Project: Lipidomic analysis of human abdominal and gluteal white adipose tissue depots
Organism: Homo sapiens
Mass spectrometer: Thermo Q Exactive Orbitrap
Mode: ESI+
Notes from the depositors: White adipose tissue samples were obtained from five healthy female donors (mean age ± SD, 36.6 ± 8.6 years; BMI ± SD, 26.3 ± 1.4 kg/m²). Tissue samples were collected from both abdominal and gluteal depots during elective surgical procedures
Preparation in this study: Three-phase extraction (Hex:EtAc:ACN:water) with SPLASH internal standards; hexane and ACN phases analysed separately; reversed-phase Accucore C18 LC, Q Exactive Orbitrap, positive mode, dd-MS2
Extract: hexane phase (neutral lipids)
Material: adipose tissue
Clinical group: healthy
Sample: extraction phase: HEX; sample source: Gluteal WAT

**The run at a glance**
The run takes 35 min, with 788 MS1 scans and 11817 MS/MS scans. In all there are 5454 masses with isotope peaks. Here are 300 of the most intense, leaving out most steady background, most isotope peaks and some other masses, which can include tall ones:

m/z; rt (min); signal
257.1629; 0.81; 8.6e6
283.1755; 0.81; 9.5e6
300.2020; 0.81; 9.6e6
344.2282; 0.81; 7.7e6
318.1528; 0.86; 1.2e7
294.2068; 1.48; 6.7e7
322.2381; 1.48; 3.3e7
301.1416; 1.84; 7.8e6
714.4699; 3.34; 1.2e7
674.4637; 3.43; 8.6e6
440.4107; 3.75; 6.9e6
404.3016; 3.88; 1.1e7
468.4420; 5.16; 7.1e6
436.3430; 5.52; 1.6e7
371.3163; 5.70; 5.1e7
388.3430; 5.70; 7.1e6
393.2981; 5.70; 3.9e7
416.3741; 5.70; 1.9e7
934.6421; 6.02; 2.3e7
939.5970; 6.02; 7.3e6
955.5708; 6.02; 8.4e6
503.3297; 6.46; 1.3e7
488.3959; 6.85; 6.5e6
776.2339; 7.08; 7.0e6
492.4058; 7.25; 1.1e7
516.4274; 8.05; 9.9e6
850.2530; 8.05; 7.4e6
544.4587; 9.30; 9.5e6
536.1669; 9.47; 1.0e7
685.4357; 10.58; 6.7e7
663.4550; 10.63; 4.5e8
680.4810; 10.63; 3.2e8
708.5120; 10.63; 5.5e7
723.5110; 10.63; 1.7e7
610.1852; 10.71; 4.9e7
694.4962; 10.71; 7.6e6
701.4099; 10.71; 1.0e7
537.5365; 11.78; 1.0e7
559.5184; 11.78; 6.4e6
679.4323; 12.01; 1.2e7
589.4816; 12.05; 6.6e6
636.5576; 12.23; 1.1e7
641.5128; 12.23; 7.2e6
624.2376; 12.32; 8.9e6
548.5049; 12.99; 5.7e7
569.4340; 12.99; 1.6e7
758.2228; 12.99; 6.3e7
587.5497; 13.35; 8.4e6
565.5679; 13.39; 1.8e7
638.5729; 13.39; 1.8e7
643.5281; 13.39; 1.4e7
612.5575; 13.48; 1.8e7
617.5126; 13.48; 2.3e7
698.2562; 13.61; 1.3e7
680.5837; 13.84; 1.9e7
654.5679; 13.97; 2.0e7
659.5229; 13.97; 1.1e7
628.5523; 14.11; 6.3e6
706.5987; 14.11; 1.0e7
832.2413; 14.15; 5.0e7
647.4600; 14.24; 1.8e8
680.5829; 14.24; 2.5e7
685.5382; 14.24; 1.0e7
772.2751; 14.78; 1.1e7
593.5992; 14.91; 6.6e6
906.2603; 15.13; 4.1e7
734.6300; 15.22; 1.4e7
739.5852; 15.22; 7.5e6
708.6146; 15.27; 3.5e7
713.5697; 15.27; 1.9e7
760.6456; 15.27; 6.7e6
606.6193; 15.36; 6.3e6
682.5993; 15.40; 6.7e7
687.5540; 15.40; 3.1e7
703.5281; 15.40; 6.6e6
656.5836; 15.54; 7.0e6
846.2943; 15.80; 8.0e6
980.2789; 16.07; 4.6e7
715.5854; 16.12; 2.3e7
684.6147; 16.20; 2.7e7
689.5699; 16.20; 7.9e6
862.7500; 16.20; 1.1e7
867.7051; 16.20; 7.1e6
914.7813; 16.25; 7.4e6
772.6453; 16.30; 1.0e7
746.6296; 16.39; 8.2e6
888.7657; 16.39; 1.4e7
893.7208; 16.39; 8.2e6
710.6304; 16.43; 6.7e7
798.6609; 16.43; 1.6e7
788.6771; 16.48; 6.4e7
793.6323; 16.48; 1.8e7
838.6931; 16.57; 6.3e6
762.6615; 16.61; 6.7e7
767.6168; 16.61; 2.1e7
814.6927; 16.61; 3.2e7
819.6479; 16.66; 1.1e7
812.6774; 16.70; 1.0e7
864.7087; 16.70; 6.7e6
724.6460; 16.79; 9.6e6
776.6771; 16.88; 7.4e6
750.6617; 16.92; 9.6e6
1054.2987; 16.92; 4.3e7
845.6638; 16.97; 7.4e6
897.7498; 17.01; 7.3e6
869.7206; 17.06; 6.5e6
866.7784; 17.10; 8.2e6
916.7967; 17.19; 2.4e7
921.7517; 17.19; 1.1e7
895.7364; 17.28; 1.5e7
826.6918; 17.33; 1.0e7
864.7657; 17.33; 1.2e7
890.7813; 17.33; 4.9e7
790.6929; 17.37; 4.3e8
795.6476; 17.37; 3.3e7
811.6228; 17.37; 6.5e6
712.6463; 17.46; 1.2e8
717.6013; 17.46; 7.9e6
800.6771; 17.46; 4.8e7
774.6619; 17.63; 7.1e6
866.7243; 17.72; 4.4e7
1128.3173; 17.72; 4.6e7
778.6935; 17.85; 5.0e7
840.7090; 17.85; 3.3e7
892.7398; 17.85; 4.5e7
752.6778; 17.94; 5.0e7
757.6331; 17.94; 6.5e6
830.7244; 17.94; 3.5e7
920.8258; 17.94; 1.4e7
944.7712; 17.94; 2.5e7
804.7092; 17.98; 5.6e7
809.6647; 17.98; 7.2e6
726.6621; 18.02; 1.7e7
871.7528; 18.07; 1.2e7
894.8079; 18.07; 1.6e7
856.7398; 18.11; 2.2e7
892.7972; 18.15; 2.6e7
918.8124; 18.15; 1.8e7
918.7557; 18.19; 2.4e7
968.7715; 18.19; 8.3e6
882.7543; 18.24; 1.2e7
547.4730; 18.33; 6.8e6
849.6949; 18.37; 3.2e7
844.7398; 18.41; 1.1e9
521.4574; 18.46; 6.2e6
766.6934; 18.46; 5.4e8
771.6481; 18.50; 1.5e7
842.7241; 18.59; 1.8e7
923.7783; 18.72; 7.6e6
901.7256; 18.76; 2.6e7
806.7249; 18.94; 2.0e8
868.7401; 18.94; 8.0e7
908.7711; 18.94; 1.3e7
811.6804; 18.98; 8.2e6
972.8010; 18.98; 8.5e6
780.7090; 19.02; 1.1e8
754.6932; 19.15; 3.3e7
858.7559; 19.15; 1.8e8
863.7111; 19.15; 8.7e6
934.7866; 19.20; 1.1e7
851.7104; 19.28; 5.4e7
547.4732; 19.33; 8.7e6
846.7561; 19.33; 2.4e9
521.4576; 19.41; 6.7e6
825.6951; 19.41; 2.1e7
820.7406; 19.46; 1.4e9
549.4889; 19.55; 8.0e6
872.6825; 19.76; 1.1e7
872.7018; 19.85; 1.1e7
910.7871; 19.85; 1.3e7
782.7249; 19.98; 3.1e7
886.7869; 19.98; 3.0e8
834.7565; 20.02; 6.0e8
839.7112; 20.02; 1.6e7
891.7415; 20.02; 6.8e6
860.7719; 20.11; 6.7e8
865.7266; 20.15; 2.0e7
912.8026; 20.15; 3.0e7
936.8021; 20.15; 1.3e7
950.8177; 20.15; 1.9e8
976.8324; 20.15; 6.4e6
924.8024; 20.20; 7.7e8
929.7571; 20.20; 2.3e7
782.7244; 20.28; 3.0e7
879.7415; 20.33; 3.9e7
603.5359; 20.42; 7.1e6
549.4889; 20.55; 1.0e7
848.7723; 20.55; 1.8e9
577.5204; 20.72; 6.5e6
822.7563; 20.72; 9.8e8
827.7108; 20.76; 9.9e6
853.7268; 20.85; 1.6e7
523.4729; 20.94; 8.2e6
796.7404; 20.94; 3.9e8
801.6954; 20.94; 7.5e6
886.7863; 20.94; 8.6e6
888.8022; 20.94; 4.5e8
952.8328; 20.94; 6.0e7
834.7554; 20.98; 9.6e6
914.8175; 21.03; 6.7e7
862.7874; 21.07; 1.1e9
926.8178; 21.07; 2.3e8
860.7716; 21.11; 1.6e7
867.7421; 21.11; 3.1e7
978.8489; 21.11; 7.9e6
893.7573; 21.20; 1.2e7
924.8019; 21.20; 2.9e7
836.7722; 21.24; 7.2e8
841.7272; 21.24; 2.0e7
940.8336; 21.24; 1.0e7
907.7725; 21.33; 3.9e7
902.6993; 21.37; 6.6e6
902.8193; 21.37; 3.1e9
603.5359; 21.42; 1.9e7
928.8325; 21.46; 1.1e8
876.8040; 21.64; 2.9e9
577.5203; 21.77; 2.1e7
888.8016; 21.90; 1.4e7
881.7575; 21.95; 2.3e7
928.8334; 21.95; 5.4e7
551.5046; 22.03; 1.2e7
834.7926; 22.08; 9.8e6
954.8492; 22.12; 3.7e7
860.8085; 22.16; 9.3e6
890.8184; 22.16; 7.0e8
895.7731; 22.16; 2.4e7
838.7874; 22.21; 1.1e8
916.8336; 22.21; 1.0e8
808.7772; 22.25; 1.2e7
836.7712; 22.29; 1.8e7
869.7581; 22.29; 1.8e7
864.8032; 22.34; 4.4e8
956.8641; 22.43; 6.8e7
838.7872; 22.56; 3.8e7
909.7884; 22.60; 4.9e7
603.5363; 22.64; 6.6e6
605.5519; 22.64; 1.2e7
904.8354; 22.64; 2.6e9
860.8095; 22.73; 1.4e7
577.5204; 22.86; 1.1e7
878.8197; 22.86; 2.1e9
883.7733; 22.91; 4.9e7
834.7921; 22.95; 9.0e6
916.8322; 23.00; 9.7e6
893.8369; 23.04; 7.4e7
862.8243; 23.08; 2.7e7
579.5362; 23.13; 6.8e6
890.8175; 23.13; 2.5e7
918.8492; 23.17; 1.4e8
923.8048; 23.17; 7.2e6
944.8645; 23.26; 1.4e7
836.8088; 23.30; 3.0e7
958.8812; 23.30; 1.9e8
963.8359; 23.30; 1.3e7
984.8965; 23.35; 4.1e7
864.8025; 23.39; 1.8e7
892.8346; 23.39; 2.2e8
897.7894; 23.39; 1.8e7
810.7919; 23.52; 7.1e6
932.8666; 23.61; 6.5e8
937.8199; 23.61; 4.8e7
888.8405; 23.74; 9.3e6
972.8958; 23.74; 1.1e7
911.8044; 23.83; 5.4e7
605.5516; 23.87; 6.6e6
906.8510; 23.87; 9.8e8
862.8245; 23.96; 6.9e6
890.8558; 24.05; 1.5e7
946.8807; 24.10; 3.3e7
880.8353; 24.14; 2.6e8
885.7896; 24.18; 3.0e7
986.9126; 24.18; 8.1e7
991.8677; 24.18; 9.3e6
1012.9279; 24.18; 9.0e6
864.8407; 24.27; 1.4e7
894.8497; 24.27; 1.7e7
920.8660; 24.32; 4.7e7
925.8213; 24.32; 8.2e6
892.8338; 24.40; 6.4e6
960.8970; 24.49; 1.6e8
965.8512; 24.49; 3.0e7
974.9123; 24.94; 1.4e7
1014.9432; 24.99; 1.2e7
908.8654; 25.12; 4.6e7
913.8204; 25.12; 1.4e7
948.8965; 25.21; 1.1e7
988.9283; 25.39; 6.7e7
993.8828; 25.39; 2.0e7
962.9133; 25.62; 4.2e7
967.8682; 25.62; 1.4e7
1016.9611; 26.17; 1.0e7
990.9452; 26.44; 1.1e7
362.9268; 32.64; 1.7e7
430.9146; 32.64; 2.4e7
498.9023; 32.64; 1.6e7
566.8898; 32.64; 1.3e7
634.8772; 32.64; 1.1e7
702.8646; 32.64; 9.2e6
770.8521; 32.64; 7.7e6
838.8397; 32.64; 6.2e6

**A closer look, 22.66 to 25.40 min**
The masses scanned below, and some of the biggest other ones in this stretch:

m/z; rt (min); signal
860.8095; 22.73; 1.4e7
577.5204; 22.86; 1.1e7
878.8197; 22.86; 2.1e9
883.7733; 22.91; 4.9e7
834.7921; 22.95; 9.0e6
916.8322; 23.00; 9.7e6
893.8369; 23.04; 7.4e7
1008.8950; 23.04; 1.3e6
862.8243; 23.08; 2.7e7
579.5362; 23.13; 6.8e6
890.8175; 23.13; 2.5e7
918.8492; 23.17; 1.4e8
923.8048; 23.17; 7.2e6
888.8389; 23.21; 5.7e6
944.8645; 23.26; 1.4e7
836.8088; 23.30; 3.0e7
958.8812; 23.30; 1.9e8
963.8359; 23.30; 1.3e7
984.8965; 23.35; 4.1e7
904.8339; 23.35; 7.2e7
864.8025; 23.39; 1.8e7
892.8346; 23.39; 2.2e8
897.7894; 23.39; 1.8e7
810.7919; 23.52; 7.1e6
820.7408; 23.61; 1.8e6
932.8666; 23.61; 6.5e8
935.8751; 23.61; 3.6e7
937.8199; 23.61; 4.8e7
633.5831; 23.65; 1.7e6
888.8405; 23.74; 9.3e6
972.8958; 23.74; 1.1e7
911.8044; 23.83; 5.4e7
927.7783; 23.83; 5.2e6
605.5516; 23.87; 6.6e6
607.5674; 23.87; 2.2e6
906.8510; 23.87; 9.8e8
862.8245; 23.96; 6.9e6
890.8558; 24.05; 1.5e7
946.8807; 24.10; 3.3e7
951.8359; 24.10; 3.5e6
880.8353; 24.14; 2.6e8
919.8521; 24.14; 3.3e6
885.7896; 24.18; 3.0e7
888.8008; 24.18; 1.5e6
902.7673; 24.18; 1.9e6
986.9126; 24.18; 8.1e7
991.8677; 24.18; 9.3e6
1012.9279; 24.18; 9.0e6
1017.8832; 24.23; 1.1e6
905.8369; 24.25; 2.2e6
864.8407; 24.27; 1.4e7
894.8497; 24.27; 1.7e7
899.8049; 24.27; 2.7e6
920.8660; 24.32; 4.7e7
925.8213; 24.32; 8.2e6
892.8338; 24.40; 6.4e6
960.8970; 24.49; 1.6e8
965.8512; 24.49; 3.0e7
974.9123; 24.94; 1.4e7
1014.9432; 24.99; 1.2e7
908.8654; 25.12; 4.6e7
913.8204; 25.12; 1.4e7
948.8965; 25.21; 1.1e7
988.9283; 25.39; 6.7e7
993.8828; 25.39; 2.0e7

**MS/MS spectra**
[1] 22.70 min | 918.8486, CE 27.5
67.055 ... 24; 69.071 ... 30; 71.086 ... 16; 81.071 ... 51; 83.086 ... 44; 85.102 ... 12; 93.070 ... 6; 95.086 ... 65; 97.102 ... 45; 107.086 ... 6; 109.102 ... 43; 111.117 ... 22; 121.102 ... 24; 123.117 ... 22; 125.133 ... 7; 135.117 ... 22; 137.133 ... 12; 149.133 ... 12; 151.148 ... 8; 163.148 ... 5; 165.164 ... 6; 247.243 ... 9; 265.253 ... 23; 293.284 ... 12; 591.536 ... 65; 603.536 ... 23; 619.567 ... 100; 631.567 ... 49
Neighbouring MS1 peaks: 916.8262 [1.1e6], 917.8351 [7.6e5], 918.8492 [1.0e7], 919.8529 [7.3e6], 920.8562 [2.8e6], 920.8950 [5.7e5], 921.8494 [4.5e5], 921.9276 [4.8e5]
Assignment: Level 3: TG 55:2 | C58H108O6 | [M+NH4]+.
Assigned peaks: 631.567 C41H75O4+ | 619.567 C40H75O4+ | 603.536 C39H71O4+ | 591.536 C38H71O4+ | 293.284 C20H37O+ | 265.253 C18H33O+ | 247.243 C18H31+ | 165.164 C12H21+ | 163.148 C12H19+ | 151.148 C11H19+ | 137.133 C10H17+ | 125.133 C9H17+ | 111.117 C8H15+ | 109.102 C8H13+ | 107.086 C8H11+ | 97.102 C7H13+ | 95.086 C7H11+ | 93.070 C7H9+ | 85.102 C6H13+ | 83.086 C6H11+ | 81.071 C6H9+ | 71.086 C5H11+ | 69.071 C5H9+ | 67.055 C5H7+

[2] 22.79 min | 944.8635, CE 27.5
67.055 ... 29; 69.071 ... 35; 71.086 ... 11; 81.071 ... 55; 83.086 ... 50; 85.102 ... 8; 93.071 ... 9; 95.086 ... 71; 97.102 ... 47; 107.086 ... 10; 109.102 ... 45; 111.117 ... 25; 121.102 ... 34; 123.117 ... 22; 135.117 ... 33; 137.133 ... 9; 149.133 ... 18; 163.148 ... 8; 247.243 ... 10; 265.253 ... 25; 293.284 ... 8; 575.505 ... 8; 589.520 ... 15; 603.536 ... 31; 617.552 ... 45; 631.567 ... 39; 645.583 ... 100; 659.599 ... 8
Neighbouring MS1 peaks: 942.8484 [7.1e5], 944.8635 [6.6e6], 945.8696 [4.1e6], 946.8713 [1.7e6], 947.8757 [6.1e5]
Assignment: Lipid: TG 57:3 (C60H110O6, [M+NH4]+). Only the total of carbons and double bonds is known.
Assigned peaks: 659.599 C43H79O4+ | 645.583 C42H77O4+ | 631.567 C41H75O4+ | 617.552 C40H73O4+ | 603.536 C39H71O4+ | 589.520 C38H69O4+ | 575.505 C37H67O4+ | 293.284 C20H37O+ | 265.253 C18H33O+ | 247.243 C18H31+ | 163.148 C12H19+ | 137.133 C10H17+ | 111.117 C8H15+ | 109.102 C8H13+ | 107.086 C8H11+ | 97.102 C7H13+ | 95.086 C7H11+ | 93.071 C7H9+ | 85.102 C6H13+ | 83.086 C6H11+ | 81.071 C6H9+ | 71.086 C5H11+ | 69.071 C5H9+ | 67.055 C5H7+

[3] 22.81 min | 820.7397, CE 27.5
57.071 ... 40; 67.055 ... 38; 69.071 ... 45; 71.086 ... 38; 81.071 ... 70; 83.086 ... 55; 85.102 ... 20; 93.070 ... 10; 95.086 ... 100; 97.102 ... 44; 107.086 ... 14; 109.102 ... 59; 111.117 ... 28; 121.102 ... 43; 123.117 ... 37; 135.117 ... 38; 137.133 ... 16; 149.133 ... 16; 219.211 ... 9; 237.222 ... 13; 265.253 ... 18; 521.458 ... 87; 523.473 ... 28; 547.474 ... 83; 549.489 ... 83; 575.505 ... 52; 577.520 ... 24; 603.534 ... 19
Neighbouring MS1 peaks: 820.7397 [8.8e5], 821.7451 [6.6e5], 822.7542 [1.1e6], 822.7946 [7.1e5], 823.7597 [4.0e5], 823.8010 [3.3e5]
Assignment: Level 3: TG 48:2 | C51H94O6 | [M+NH4]+.
Assigned peaks: 577.520 C37H69O4+ | 575.505 C37H67O4+ | 549.489 C35H65O4+ | 547.474 C35H63O4+ | 523.473 C33H63O4+ | 521.458 C33H61O4+ | 237.222 C16H29O+ | 219.211 C16H27+ | 137.133 C10H17+ | 111.117 C8H15+ | 109.102 C8H13+ | 107.086 C8H11+ | 97.102 C7H13+ | 95.086 C7H11+ | 93.070 C7H9+ | 85.102 C6H13+ | 83.086 C6H11+ | 81.071 C6H9+ | 71.086 C5H11+ | 69.071 C5H9+ | 67.055 C5H7+ | 57.071 C4H9+

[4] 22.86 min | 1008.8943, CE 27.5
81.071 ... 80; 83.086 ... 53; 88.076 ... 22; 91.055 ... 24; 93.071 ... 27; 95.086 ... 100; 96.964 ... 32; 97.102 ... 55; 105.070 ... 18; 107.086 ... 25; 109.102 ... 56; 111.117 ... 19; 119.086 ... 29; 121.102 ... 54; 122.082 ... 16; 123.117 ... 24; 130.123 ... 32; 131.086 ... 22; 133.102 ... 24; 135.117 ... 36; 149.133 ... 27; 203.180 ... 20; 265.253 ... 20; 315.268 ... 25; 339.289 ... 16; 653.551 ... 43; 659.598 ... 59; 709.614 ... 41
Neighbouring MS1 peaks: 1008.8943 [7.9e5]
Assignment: The ion is C65H118NO6+. Likely class: Glycerolipids.
Assigned peaks: 709.614 C47H81O4+ | 659.598 C43H79O4+ | 265.253 C18H33O+ | 203.180 C15H23+ | 133.102 C10H13+ | 131.086 C10H11+ | 119.086 C9H11+ | 111.117 C8H15+ | 109.102 C8H13+ | 107.086 C8H11+ | 105.070 C8H9+ | 97.102 C7H13+ | 95.086 C7H11+ | 93.071 C7H9+ | 91.055 C7H7+ | 83.086 C6H11+ | 81.071 C6H9+

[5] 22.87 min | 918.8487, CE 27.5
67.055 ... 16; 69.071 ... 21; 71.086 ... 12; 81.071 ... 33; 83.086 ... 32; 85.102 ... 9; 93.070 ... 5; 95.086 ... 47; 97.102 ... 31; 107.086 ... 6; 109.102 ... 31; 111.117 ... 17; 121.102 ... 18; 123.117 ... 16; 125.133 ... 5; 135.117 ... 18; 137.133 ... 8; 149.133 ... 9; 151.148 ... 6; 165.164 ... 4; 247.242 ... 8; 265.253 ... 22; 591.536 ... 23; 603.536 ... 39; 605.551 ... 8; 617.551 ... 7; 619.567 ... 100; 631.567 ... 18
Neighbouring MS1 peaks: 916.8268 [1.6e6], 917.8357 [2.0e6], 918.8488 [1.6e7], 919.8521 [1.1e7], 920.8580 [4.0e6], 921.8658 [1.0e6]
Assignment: Lipid: TG 55:2 (C58H108O6, [M+NH4]+).
Assigned peaks: 631.567 C41H75O4+ | 619.567 C40H75O4+ | 617.551 C40H73O4+ | 605.551 C39H73O4+ | 603.536 C39H71O4+ | 591.536 C38H71O4+ | 265.253 C18H33O+ | 247.242 C18H31+ | 165.164 C12H21+ | 151.148 C11H19+ | 137.133 C10H17+ | 125.133 C9H17+ | 111.117 C8H15+ | 109.102 C8H13+ | 107.086 C8H11+ | 97.102 C7H13+ | 95.086 C7H11+ | 93.070 C7H9+ | 85.102 C6H13+ | 83.086 C6H11+ | 81.071 C6H9+ | 71.086 C5H11+ | 69.071 C5H9+ | 67.055 C5H7+

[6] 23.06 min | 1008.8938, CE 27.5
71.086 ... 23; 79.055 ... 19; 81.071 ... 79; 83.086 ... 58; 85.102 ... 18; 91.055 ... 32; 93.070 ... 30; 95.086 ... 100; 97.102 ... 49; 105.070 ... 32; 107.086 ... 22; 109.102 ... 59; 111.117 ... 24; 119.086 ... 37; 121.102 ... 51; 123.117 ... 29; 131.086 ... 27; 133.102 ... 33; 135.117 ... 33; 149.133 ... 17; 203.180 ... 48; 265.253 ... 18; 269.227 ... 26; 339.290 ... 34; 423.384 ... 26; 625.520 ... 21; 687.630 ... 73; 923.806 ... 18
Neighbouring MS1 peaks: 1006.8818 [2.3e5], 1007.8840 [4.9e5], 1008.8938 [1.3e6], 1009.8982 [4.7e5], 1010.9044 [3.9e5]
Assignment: [M+NH4]+ of TG 62:6, C65H114O6 (rule-based lipid annotation).
Assigned peaks: 687.630 C45H83O4+ | 625.520 C41H69O4+ | 423.384 C27H51O3+ | 339.290 C21H39O3+ | 269.227 C20H29+ | 265.253 C18H33O+ | 203.180 C15H23+ | 133.102 C10H13+ | 131.086 C10H11+ | 119.086 C9H11+ | 111.117 C8H15+ | 109.102 C8H13+ | 107.086 C8H11+ | 105.070 C8H9+ | 97.102 C7H13+ | 95.086 C7H11+ | 93.070 C7H9+ | 91.055 C7H7+ | 85.102 C6H13+ | 83.086 C6H11+ | 81.071 C6H9+ | 79.055 C6H7+ | 71.086 C5H11+

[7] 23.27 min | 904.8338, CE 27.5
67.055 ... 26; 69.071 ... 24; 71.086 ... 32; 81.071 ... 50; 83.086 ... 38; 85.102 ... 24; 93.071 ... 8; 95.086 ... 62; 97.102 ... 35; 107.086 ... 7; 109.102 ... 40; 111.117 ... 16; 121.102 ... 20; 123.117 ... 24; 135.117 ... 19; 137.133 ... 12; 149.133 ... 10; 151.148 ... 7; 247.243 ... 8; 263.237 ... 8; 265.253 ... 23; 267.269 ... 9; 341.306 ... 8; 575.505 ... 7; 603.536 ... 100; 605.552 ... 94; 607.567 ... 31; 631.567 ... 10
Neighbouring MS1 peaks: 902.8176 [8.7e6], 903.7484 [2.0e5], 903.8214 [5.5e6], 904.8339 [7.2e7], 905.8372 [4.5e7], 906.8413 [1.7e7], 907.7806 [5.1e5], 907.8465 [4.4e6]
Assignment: Lipid: TG 54:2 (C57H106O6, [M+NH4]+).
Assigned peaks: 631.567 C41H75O4+ | 607.567 C39H75O4+ | 605.552 C39H73O4+ | 603.536 C39H71O4+ | 575.505 C37H67O4+ | 341.306 C21H41O3+ | 267.269 C18H35O+ | 265.253 C18H33O+ | 263.237 C18H31O+ | 247.243 C18H31+ | 151.148 C11H19+ | 137.133 C10H17+ | 111.117 C8H15+ | 109.102 C8H13+ | 107.086 C8H11+ | 97.102 C7H13+ | 95.086 C7H11+ | 93.071 C7H9+ | 85.102 C6H13+ | 83.086 C6H11+ | 81.071 C6H9+ | 71.086 C5H11+ | 69.071 C5H9+ | 67.055 C5H7+

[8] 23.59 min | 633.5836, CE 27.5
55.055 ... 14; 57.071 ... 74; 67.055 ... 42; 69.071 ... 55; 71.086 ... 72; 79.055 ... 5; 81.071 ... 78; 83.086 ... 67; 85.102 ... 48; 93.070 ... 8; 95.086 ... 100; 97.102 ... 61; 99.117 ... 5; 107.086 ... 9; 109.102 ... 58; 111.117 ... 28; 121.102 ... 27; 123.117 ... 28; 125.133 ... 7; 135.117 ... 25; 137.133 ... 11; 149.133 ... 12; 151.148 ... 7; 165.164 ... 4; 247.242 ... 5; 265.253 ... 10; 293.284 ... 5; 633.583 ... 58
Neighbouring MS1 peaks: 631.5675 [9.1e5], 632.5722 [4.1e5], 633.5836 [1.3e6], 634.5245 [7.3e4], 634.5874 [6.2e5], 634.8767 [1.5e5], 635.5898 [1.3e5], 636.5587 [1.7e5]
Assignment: The ion is C41H77O4+. Likely class: Glycerolipids.
Assigned peaks: 633.583 C41H77O4+ (precursor) | 265.253 C18H33O+ | 247.242 C18H31+ | 165.164 C12H21+ | 151.148 C11H19+ | 137.133 C10H17+ | 125.133 C9H17+ | 111.117 C8H15+ | 109.102 C8H13+ | 107.086 C8H11+ | 99.117 C7H15+ | 97.102 C7H13+ | 95.086 C7H11+ | 93.070 C7H9+ | 85.102 C6H13+ | 83.086 C6H11+ | 81.071 C6H9+ | 79.055 C6H7+ | 71.086 C5H11+ | 69.071 C5H9+ | 67.055 C5H7+ | 57.071 C4H9+ | 55.055 C4H7+

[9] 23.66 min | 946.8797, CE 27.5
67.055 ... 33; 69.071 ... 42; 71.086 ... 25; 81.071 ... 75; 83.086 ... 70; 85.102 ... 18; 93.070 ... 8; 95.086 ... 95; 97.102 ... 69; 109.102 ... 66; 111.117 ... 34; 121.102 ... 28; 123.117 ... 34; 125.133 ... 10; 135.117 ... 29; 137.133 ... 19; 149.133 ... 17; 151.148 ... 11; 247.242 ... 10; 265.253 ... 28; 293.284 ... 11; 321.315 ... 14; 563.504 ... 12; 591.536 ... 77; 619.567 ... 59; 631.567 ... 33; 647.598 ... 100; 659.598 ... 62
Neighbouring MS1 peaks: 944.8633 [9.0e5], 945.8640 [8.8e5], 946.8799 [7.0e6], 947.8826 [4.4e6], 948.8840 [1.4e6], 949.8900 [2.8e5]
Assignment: Lipid: TG 57:2 (C60H112O6, [M+NH4]+). Sum composition; the individual chains are not resolved.
Assigned peaks: 659.598 C43H79O4+ | 647.598 C42H79O4+ | 631.567 C41H75O4+ | 619.567 C40H75O4+ | 591.536 C38H71O4+ | 563.504 C36H67O4+ | 265.253 C18H33O+ | 247.242 C18H31+ | 151.148 C11H19+ | 137.133 C10H17+ | 125.133 C9H17+ | 111.117 C8H15+ | 109.102 C8H13+ | 97.102 C7H13+ | 95.086 C7H11+ | 93.070 C7H9+ | 85.102 C6H13+ | 83.086 C6H11+ | 81.071 C6H9+ | 71.086 C5H11+ | 69.071 C5H9+ | 67.055 C5H7+

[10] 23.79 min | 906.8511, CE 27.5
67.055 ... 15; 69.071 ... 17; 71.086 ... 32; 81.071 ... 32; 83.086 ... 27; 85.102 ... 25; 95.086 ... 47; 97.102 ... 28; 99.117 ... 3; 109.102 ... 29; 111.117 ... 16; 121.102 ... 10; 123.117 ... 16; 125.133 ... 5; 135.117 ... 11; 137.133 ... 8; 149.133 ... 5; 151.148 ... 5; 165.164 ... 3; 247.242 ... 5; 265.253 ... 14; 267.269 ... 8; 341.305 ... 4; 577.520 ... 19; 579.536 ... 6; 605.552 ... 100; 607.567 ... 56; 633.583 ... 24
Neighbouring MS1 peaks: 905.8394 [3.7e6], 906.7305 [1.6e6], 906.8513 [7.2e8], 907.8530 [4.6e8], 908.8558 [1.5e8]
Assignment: Lipid: TG 54:1 (C57H108O6, [M+NH4]+).
Assigned peaks: 633.583 C41H77O4+ | 607.567 C39H75O4+ | 605.552 C39H73O4+ | 579.536 C37H71O4+ | 577.520 C37H69O4+ | 267.269 C18H35O+ | 265.253 C18H33O+ | 247.242 C18H31+ | 151.148 C11H19+ | 137.133 C10H17+ | 125.133 C9H17+ | 111.117 C8H15+ | 109.102 C8H13+ | 97.102 C7H13+ | 95.086 C7H11+ | 85.102 C6H13+ | 83.086 C6H11+ | 81.071 C6H9+ | 71.086 C5H11+ | 69.071 C5H9+ | 67.055 C5H7+

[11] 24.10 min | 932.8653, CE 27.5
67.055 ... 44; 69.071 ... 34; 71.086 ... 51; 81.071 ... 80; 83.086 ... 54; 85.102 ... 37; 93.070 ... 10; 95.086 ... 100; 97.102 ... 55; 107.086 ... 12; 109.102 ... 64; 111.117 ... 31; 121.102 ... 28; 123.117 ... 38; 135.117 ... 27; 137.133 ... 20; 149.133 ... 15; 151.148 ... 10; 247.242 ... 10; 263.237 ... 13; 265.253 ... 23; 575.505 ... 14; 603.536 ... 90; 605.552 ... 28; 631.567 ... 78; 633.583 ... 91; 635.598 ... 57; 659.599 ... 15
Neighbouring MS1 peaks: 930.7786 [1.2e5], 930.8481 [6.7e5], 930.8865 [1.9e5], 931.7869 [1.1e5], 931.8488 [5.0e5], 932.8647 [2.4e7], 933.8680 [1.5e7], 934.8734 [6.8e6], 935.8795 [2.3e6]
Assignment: triacylglycerol; TG 56:2; C59H110O6; [M+NH4]+.
Assigned peaks: 659.599 C43H79O4+ | 635.598 C41H79O4+ | 633.583 C41H77O4+ | 631.567 C41H75O4+ | 605.552 C39H73O4+ | 603.536 C39H71O4+ | 575.505 C37H67O4+ | 265.253 C18H33O+ | 263.237 C18H31O+ | 247.242 C18H31+ | 151.148 C11H19+ | 137.133 C10H17+ | 111.117 C8H15+ | 109.102 C8H13+ | 107.086 C8H11+ | 97.102 C7H13+ | 95.086 C7H11+ | 93.070 C7H9+ | 85.102 C6H13+ | 83.086 C6H11+ | 81.071 C6H9+ | 71.086 C5H11+ | 69.071 C5H9+ | 67.055 C5H7+

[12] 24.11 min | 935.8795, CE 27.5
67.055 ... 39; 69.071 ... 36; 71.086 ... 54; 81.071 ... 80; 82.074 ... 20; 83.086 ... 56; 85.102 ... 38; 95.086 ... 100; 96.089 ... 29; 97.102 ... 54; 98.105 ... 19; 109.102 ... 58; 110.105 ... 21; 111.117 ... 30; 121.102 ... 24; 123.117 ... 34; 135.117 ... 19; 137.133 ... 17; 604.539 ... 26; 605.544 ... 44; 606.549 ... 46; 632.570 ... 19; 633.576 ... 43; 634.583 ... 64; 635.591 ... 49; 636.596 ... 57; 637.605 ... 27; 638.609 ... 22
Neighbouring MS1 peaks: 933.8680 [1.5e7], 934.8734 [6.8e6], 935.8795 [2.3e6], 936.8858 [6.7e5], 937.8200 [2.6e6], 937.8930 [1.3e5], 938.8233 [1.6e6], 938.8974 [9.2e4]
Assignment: Tentative composition C58H115N2O6+. Another ion of the same compound would help confirm this.
Assigned peaks: 636.596 C40H78NO4+ | 634.583 C40H76NO4+ | 606.549 C38H72NO4+ | 137.133 C10H17+ | 111.117 C8H15+ | 109.102 C8H13+ | 97.102 C7H13+ | 95.086 C7H11+ | 85.102 C6H13+ | 83.086 C6H11+ | 81.071 C6H9+ | 71.086 C5H11+ | 69.071 C5H9+ | 67.055 C5H7+

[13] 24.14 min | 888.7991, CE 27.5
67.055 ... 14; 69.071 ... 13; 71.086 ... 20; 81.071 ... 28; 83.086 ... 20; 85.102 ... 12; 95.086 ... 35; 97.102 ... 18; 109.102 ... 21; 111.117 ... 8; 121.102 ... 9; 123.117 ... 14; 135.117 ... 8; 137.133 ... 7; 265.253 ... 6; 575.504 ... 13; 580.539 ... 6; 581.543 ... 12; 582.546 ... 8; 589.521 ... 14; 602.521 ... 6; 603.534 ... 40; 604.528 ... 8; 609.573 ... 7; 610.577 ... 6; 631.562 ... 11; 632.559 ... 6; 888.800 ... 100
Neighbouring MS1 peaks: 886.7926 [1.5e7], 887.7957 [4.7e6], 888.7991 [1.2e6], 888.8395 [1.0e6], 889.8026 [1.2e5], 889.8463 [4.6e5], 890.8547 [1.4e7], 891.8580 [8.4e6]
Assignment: The ion is best explained as C56H106NO6+.
Assigned peaks: 888.800 C56H106NO6+ (precursor) | 589.521 C38H69O4+ | 575.504 C37H67O4+ | 265.253 C18H33O+ | 137.133 C10H17+ | 111.117 C8H15+ | 109.102 C8H13+ | 97.102 C7H13+ | 95.086 C7H11+ | 85.102 C6H13+ | 83.086 C6H11+ | 81.071 C6H9+ | 71.086 C5H11+ | 69.071 C5H9+ | 67.055 C5H7+

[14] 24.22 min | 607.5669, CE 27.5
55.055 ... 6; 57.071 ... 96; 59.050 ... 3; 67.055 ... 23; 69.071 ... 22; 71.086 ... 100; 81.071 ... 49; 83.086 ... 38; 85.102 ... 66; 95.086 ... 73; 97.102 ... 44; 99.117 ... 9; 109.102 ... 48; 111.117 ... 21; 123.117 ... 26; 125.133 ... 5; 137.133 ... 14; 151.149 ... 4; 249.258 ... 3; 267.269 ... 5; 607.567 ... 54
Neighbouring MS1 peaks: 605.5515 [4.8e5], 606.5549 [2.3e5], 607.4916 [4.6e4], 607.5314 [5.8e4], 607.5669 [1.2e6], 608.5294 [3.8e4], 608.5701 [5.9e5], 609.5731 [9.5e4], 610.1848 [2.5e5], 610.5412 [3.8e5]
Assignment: This mass peaks at the same time as that of scan 10, which has this ion among its fragments, so it may be a piece formed before the scan. Going by this scan only: The ion is C39H75O4+. Likely class: Glycerolipids.
Assigned peaks: 607.567 C39H75O4+ (precursor) | 267.269 C18H35O+ | 137.133 C10H17+ | 125.133 C9H17+ | 111.117 C8H15+ | 109.102 C8H13+ | 99.117 C7H15+ | 97.102 C7H13+ | 95.086 C7H11+ | 85.102 C6H13+ | 83.086 C6H11+ | 81.071 C6H9+ | 71.086 C5H11+ | 69.071 C5H9+ | 67.055 C5H7+ | 57.071 C4H9+ | 55.055 C4H7+

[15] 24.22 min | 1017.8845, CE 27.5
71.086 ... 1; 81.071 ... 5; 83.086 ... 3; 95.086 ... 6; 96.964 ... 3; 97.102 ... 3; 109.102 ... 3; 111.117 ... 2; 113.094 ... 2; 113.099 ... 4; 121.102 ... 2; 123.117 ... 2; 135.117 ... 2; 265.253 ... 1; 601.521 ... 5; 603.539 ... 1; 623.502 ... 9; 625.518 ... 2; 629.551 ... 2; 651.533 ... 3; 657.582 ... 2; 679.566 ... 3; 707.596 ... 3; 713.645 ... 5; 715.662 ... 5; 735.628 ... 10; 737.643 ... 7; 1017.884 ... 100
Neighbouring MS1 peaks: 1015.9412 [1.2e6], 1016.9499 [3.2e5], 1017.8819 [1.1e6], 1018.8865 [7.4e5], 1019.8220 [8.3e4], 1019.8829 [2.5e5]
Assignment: Tentative composition C65H118NaO6+.
Assigned peaks: 1017.884 C65H118NaO6+ (precursor) | 737.643 C47H86NaO4+ | 735.628 C47H84NaO4+ | 707.596 C45H80NaO4+ | 679.566 C43H76NaO4+ | 651.533 C41H72NaO4+ | 625.518 C39H70NaO4+ | 623.502 C39H68NaO4+ | 603.539 C39H71O4+ | 111.117 C8H15+ | 109.102 C8H13+ | 97.102 C7H13+ | 95.086 C7H11+ | 83.086 C6H11+ | 81.071 C6H9+ | 71.086 C5H11+

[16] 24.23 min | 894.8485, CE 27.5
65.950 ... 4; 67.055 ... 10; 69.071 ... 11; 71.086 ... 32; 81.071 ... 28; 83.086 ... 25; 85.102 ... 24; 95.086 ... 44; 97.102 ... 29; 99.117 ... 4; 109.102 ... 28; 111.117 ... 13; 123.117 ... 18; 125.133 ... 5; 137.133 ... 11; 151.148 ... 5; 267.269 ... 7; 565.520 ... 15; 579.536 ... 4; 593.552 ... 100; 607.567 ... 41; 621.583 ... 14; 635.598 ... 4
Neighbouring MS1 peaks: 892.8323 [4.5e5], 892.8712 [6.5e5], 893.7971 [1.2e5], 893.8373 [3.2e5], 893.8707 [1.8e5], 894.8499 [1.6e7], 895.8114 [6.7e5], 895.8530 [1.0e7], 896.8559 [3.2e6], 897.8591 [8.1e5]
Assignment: Level 3: TG 53:0 | C56H108O6 | [M+NH4]+.
Assigned peaks: 635.598 C41H79O4+ | 621.583 C40H77O4+ | 607.567 C39H75O4+ | 593.552 C38H73O4+ | 579.536 C37H71O4+ | 565.520 C36H69O4+ | 267.269 C18H35O+ | 151.148 C11H19+ | 137.133 C10H17+ | 125.133 C9H17+ | 111.117 C8H15+ | 109.102 C8H13+ | 97.102 C7H13+ | 95.086 C7H11+ | 85.102 C6H13+ | 83.086 C6H11+ | 81.071 C6H9+ | 71.086 C5H11+ | 69.071 C5H9+ | 67.055 C5H7+

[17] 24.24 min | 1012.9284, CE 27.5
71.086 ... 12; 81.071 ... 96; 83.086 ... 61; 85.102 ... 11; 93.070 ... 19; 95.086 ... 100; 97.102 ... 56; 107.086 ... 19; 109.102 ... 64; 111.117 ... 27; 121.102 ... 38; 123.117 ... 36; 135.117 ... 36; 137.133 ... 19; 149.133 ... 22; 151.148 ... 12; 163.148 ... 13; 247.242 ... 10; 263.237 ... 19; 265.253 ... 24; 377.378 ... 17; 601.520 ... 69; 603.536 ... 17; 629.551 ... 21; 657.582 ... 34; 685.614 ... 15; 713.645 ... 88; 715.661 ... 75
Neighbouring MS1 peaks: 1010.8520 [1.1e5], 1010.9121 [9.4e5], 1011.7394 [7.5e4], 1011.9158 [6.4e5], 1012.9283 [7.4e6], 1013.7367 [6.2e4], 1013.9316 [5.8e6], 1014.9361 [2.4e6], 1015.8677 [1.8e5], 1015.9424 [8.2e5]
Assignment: triacylglycerol; TG 62:4; C65H118O6; [M+NH4]+.
Assigned peaks: 715.661 C47H87O4+ | 713.645 C47H85O4+ | 685.614 C45H81O4+ | 657.582 C43H77O4+ | 629.551 C41H73O4+ | 603.536 C39H71O4+ | 601.520 C39H69O4+ | 377.378 C26H49O+ | 265.253 C18H33O+ | 263.237 C18H31O+ | 247.242 C18H31+ | 163.148 C12H19+ | 151.148 C11H19+ | 137.133 C10H17+ | 111.117 C8H15+ | 109.102 C8H13+ | 107.086 C8H11+ | 97.102 C7H13+ | 95.086 C7H11+ | 93.070 C7H9+ | 85.102 C6H13+ | 83.086 C6H11+ | 81.071 C6H9+ | 71.086 C5H11+

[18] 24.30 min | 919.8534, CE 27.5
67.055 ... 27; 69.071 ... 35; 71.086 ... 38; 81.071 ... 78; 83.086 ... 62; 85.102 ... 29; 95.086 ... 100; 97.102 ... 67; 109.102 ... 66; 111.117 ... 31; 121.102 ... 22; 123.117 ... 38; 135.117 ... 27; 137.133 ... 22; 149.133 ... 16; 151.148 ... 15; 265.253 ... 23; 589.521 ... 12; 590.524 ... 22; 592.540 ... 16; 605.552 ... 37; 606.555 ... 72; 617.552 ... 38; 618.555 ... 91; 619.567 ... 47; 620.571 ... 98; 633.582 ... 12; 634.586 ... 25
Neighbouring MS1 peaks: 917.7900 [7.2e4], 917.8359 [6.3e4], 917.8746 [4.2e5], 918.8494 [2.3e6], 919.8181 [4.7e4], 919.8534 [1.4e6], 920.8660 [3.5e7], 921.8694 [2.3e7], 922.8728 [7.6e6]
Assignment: Tentative composition C58H112NO6+.

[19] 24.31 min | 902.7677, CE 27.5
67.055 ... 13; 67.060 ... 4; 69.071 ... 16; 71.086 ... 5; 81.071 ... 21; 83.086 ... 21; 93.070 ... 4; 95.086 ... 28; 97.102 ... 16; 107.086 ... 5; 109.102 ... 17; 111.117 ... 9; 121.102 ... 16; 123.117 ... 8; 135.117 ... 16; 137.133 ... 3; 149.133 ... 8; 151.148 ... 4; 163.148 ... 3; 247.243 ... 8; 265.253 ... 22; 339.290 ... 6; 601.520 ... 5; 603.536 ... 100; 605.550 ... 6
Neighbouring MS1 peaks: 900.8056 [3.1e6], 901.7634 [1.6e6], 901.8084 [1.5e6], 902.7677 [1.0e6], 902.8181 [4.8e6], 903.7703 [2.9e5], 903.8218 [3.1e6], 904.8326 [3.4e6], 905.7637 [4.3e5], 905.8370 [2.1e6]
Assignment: By mass alone: 111.117 C8H15+, 109.102 C8H13+, 107.086 C8H11+, 97.102 C7H13+, 95.086 C7H11+, 83.086 C6H11+, 81.071 C6H9+, 69.071 C5H9+, 67.055 C5H7+. The spectrum may be mixed.

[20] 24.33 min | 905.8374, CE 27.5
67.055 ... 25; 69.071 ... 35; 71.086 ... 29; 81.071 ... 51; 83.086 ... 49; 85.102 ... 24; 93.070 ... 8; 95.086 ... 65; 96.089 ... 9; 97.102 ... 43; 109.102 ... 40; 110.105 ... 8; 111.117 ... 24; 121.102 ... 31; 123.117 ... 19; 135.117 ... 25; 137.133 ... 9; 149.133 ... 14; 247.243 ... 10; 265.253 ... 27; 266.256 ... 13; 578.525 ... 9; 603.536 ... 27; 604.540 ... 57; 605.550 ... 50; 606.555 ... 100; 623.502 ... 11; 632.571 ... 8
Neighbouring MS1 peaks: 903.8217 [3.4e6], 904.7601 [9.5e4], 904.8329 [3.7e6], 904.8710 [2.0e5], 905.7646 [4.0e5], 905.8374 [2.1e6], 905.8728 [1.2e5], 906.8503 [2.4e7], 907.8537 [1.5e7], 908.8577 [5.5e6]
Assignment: The ion is C57H110NO6+. Likely class: Glycerolipids. The selected precursor is its M+1 isotope peak.

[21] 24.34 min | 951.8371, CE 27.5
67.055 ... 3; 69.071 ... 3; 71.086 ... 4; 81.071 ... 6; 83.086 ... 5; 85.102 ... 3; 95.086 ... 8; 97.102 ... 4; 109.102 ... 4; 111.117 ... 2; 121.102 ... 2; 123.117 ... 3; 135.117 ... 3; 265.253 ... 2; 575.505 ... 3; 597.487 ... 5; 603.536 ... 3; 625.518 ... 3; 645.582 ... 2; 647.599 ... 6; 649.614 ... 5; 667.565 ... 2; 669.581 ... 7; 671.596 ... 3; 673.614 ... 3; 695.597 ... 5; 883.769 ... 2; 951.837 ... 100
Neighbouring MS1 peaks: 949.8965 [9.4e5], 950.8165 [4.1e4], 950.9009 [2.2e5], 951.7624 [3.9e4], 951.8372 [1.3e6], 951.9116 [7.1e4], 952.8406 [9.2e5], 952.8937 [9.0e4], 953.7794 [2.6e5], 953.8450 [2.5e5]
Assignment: This mass peaks at the same time as that of scan 9, and the two masses fit one molecule, C60H112O6, as [M+NH4]+ there and [M+Na]+ here. That would make the ion C60H112NaO6+.
Assigned peaks: 951.837 C60H112NaO6+ (precursor) | 695.597 C44H80NaO4+ | 671.596 C42H80NaO4+ | 669.581 C42H78NaO4+ | 667.565 C42H76NaO4+ | 625.518 C39H70NaO4+ | 597.487 C37H66NaO4+ | 265.253 C18H33O+ | 111.117 C8H15+ | 109.102 C8H13+ | 97.102 C7H13+ | 95.086 C7H11+ | 85.102 C6H13+ | 83.086 C6H11+ | 81.071 C6H9+ | 71.086 C5H11+ | 69.071 C5H9+ | 67.055 C5H7+

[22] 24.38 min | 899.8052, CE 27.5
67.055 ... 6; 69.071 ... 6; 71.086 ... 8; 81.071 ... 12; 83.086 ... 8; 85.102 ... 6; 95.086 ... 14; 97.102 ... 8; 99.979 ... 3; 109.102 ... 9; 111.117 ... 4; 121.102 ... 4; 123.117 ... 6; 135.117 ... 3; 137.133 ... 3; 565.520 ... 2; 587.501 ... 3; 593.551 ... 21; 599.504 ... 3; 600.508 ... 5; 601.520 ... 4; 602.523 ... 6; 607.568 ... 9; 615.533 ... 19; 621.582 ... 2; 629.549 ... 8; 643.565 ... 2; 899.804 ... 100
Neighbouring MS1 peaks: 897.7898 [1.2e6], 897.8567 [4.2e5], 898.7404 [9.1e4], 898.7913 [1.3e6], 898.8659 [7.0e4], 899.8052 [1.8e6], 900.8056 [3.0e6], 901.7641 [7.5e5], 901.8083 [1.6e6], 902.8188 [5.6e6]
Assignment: Comes out with scan 16, and together they fit one molecule, C56H108O6, as [M+NH4]+ there and [M+Na]+ here. From this scan alone: By mass alone: 137.133 C10H17+, 111.117 C8H15+, 109.102 C8H13+, 97.102 C7H13+, 95.086 C7H11+, 85.102 C6H13+, 83.086 C6H11+, 81.071 C6H9+, 71.086 C5H11+, 69.071 C5H9+, 67.055 C5H7+.

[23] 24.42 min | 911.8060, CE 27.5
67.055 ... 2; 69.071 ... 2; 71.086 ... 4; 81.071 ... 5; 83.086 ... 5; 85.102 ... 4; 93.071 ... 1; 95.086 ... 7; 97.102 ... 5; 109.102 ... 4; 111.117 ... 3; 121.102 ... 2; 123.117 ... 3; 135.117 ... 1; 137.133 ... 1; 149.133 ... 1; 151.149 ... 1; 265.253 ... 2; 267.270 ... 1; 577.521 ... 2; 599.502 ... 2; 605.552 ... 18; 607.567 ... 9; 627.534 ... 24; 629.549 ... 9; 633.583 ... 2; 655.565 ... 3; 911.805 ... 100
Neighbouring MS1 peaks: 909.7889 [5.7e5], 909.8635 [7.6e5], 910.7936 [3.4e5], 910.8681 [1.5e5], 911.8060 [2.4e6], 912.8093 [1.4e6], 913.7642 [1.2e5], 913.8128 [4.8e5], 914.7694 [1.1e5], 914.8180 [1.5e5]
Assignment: This mass peaks at the same time as that of scan 10, and together they fit one molecule, C57H108O6, as [M+NH4]+ there and [M+Na]+ here. That would make the ion C57H108NaO6+.
Assigned peaks: 911.805 C57H108NaO6+ (precursor) | 655.565 C41H76NaO4+ | 629.549 C39H74NaO4+ | 627.534 C39H72NaO4+ | 599.502 C37H68NaO4+ | 265.253 C18H33O+ | 137.133 C10H17+ | 111.117 C8H15+ | 109.102 C8H13+ | 97.102 C7H13+ | 95.086 C7H11+ | 85.102 C6H13+ | 83.086 C6H11+ | 81.071 C6H9+ | 71.086 C5H11+ | 69.071 C5H9+ | 67.055 C5H7+

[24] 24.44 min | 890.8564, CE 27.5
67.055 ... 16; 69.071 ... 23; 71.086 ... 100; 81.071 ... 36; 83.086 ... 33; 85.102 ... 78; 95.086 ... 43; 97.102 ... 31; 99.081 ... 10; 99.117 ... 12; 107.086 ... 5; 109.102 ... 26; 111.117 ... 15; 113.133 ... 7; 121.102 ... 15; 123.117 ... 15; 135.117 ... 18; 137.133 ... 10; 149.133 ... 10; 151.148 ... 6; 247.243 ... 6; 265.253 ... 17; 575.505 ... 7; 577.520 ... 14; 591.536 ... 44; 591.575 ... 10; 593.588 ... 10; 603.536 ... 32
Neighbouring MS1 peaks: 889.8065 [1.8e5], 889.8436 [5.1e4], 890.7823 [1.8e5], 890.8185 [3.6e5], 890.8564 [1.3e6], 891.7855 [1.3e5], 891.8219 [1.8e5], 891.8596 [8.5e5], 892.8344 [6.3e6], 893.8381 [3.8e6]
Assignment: Tentative composition C57H112NO5+.
Assigned peaks: 593.588 C39H77O3+ | 591.575 C39H75O3+ | 591.536 C38H71O4+ | 577.520 C37H69O4+ | 265.253 C18H33O+ | 247.243 C18H31+ | 151.148 C11H19+ | 137.133 C10H17+ | 113.133 C8H17+ | 111.117 C8H15+ | 109.102 C8H13+ | 107.086 C8H11+ | 99.117 C7H15+ | 99.081 C6H11O+ | 97.102 C7H13+ | 95.086 C7H11+ | 85.102 C6H13+ | 83.086 C6H11+ | 81.071 C6H9+ | 71.086 C5H11+ | 69.071 C5H9+ | 67.055 C5H7+

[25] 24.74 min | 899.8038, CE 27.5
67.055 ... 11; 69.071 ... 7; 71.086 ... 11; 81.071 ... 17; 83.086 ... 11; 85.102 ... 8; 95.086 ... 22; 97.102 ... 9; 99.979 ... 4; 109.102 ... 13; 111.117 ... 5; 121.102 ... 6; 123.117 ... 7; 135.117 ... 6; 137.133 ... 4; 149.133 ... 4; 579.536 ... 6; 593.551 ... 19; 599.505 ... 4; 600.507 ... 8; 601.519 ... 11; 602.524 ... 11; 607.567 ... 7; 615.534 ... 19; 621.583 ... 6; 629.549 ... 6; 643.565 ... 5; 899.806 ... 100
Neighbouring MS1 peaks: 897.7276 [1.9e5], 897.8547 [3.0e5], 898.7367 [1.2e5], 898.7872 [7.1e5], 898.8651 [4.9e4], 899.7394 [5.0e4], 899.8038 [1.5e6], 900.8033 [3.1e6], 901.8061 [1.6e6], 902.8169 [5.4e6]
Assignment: This mass peaks at the same time as that of scan 16, and together they fit one molecule, C56H108O6, as [M+NH4]+ there and [M+Na]+ here. Going by this scan only: By mass alone: 137.133 C10H17+, 111.117 C8H15+, 109.102 C8H13+, 97.102 C7H13+, 95.086 C7H11+, 85.102 C6H13+, 83.086 C6H11+, 81.071 C6H9+, 71.086 C5H11+, 69.071 C5H9+, 67.055 C5H7+.

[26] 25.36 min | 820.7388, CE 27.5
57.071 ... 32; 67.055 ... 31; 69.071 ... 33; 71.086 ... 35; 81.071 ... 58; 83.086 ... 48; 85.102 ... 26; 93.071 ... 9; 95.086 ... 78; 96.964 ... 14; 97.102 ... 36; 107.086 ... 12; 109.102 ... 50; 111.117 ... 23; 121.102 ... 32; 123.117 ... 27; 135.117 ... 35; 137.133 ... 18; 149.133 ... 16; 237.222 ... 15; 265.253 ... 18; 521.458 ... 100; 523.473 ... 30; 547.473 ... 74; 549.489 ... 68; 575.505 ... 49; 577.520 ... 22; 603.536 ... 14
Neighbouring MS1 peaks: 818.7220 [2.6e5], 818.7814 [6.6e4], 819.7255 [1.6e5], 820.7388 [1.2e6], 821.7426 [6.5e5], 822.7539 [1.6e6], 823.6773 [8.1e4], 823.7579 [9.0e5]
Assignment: [M+NH4]+ of TG 48:2, C51H94O6 (rule-based lipid annotation).
Assigned peaks: 603.536 C39H71O4+ | 577.520 C37H69O4+ | 575.505 C37H67O4+ | 549.489 C35H65O4+ | 547.473 C35H63O4+ | 523.473 C33H63O4+ | 521.458 C33H61O4+ | 265.253 C18H33O+ | 237.222 C16H29O+ | 137.133 C10H17+ | 111.117 C8H15+ | 109.102 C8H13+ | 107.086 C8H11+ | 97.102 C7H13+ | 95.086 C7H11+ | 93.071 C7H9+ | 85.102 C6H13+ | 83.086 C6H11+ | 81.071 C6H9+ | 71.086 C5H11+ | 69.071 C5H9+ | 67.055 C5H7+ | 57.071 C4H9+

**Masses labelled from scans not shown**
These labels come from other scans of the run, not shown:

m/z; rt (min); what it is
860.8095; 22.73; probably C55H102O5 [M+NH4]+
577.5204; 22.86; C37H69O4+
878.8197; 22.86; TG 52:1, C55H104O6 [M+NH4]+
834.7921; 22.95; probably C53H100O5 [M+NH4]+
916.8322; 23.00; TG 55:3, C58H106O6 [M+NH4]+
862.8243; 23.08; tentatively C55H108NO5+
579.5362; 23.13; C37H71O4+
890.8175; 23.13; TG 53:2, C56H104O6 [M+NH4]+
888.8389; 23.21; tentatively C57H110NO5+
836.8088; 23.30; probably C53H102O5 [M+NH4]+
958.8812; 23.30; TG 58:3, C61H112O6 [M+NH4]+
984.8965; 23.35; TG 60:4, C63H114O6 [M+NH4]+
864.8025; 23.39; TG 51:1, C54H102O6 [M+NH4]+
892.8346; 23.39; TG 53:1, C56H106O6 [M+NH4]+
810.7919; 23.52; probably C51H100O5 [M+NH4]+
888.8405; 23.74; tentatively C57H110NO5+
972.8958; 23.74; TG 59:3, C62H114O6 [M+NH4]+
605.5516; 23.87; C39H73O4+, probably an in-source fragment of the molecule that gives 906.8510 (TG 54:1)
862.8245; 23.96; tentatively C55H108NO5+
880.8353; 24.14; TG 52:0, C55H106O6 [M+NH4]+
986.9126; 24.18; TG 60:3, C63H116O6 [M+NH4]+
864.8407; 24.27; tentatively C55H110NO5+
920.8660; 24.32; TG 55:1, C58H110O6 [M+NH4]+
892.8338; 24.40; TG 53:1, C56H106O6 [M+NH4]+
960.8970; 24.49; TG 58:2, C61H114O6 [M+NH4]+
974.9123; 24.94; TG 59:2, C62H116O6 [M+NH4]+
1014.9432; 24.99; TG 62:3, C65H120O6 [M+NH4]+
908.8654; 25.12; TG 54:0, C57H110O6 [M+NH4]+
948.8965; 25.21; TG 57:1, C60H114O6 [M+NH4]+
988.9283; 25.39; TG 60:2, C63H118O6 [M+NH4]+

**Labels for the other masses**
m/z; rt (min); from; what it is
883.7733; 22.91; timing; probably [M+Na]+ of the molecule that gives 878.8197 (TG 52:1)
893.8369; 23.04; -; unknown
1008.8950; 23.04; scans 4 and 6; TG 62:6, C65H114O6 [M+NH4]+
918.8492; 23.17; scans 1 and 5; TG 55:2, C58H108O6 [M+NH4]+
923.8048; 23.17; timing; probably [M+Na]+ of the molecule that gives 918.8492 (TG 55:2)
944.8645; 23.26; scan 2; TG 57:3, C60H110O6 [M+NH4]+
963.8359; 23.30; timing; probably [M+Na]+ of the molecule that gives 958.8812 (TG 58:3)
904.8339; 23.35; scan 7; TG 54:2, C57H106O6 [M+NH4]+
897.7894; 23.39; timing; probably [M+Na]+ of the molecule that gives 892.8346 (TG 53:1)
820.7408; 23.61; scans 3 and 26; TG 48:2, C51H94O6 [M+NH4]+
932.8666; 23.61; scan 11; TG 56:2, C59H110O6 [M+NH4]+
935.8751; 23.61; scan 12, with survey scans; probably an isotope peak of 932.8666, and not the ion that its scan alone suggests
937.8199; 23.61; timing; probably [M+Na]+ of the molecule that gives 932.8666 (TG 56:2)
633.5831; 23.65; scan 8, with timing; C41H77O4+, probably an in-source fragment of the molecule that gives 932.8666 (TG 56:2)
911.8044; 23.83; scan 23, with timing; probably [M+Na]+ of the molecule that gives 906.8510 (TG 54:1)
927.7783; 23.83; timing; probably [M+K]+ of the molecule that gives 906.8510 (TG 54:1)
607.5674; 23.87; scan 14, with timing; C39H75O4+, probably an in-source fragment of the molecule that gives 906.8510 (TG 54:1)
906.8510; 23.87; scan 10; TG 54:1, C57H108O6 [M+NH4]+
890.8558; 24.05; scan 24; tentatively C57H112NO5+
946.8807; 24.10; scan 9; TG 57:2, C60H112O6 [M+NH4]+
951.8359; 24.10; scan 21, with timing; probably [M+Na]+ of the molecule that gives 946.8807 (TG 57:2)
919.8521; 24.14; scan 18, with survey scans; probably an isotope peak of 918.8480
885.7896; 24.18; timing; probably [M+Na]+ of the molecule that gives 880.8353 (TG 52:0)
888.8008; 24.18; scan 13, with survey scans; probably an isotope peak of 885.7896, and not the ion that its scan alone suggests
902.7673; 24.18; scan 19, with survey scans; probably an isotope peak of 901.7631
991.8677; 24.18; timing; probably [M+Na]+ of the molecule that gives 986.9126 (TG 60:3)
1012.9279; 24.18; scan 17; TG 62:4, C65H118O6 [M+NH4]+
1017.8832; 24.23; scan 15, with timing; probably [M+Na]+ of the molecule that gives 1012.9279 (TG 62:4)
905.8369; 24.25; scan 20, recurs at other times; perhaps an isotope peak of C57H110NO6+ (perhaps background, or a peak's tail)
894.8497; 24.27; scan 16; TG 53:0, C56H108O6 [M+NH4]+
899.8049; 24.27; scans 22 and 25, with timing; probably [M+Na]+ of the molecule that gives 894.8497 (TG 53:0)
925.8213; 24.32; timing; probably [M+Na]+ of the molecule that gives 920.8660 (TG 55:1)
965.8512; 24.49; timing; probably [M+Na]+ of the molecule that gives 960.8970 (TG 58:2)
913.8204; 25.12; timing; probably [M+Na]+ of the molecule that gives 908.8654 (TG 54:0)
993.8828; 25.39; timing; probably [M+Na]+ of the molecule that gives 988.9283 (TG 60:2)

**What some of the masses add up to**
- At 22.86 min, 2 masses probably come from one molecule, TG 52:1 (C55H104O6): 878.8197 [M+NH4]+ and 883.7733 [M+Na]+.
- At 23.17 min, 2 masses probably come from one molecule, TG 55:2 (C58H108O6): 918.8492 [M+NH4]+ and 923.8048 [M+Na]+.
- At 23.30 min, 2 masses probably come from one molecule, TG 58:3 (C61H112O6): 958.8812 [M+NH4]+ and 963.8359 [M+Na]+.
- At 23.39 min, 2 masses probably come from one molecule, TG 53:1 (C56H106O6): 892.8346 [M+NH4]+ and 897.7894 [M+Na]+.
- At 23.61 min, 3 masses probably come from one molecule, TG 56:2 (C59H110O6): 932.8666 [M+NH4]+, 937.8199 [M+Na]+ and 633.5831 fragment.
- At 23.87 min, 5 masses probably come from one molecule, TG 54:1 (C57H108O6): 906.8510 [M+NH4]+, 911.8044 [M+Na]+, 927.7783 [M+K]+, 605.5516 fragment and 607.5674 fragment.
- At 24.10 min, 2 masses probably come from one molecule, TG 57:2 (C60H112O6): 946.8807 [M+NH4]+ and 951.8359 [M+Na]+.
- At 24.14 min, 2 masses probably come from one molecule, TG 52:0 (C55H106O6): 880.8353 [M+NH4]+ and 885.7896 [M+Na]+.
- At 24.18 min, 2 masses probably come from one molecule, TG 62:4 (C65H118O6): 1012.9279 [M+NH4]+ and 1017.8832 [M+Na]+.
- At 24.18 min, 2 masses probably come from one molecule, TG 60:3 (C63H116O6): 986.9126 [M+NH4]+ and 991.8677 [M+Na]+.
- At 24.27 min, 2 masses probably come from one molecule, TG 53:0 (C56H108O6): 894.8497 [M+NH4]+ and 899.8049 [M+Na]+.
- At 24.32 min, 2 masses probably come from one molecule, TG 55:1 (C58H110O6): 920.8660 [M+NH4]+ and 925.8213 [M+Na]+.
- At 24.49 min, 2 masses probably come from one molecule, TG 58:2 (C61H114O6): 960.8970 [M+NH4]+ and 965.8512 [M+Na]+.
- At 25.12 min, 2 masses probably come from one molecule, TG 54:0 (C57H110O6): 908.8654 [M+NH4]+ and 913.8204 [M+Na]+.
- At 25.39 min, 2 masses probably come from one molecule, TG 60:2 (C63H118O6): 988.9283 [M+NH4]+ and 993.8828 [M+Na]+.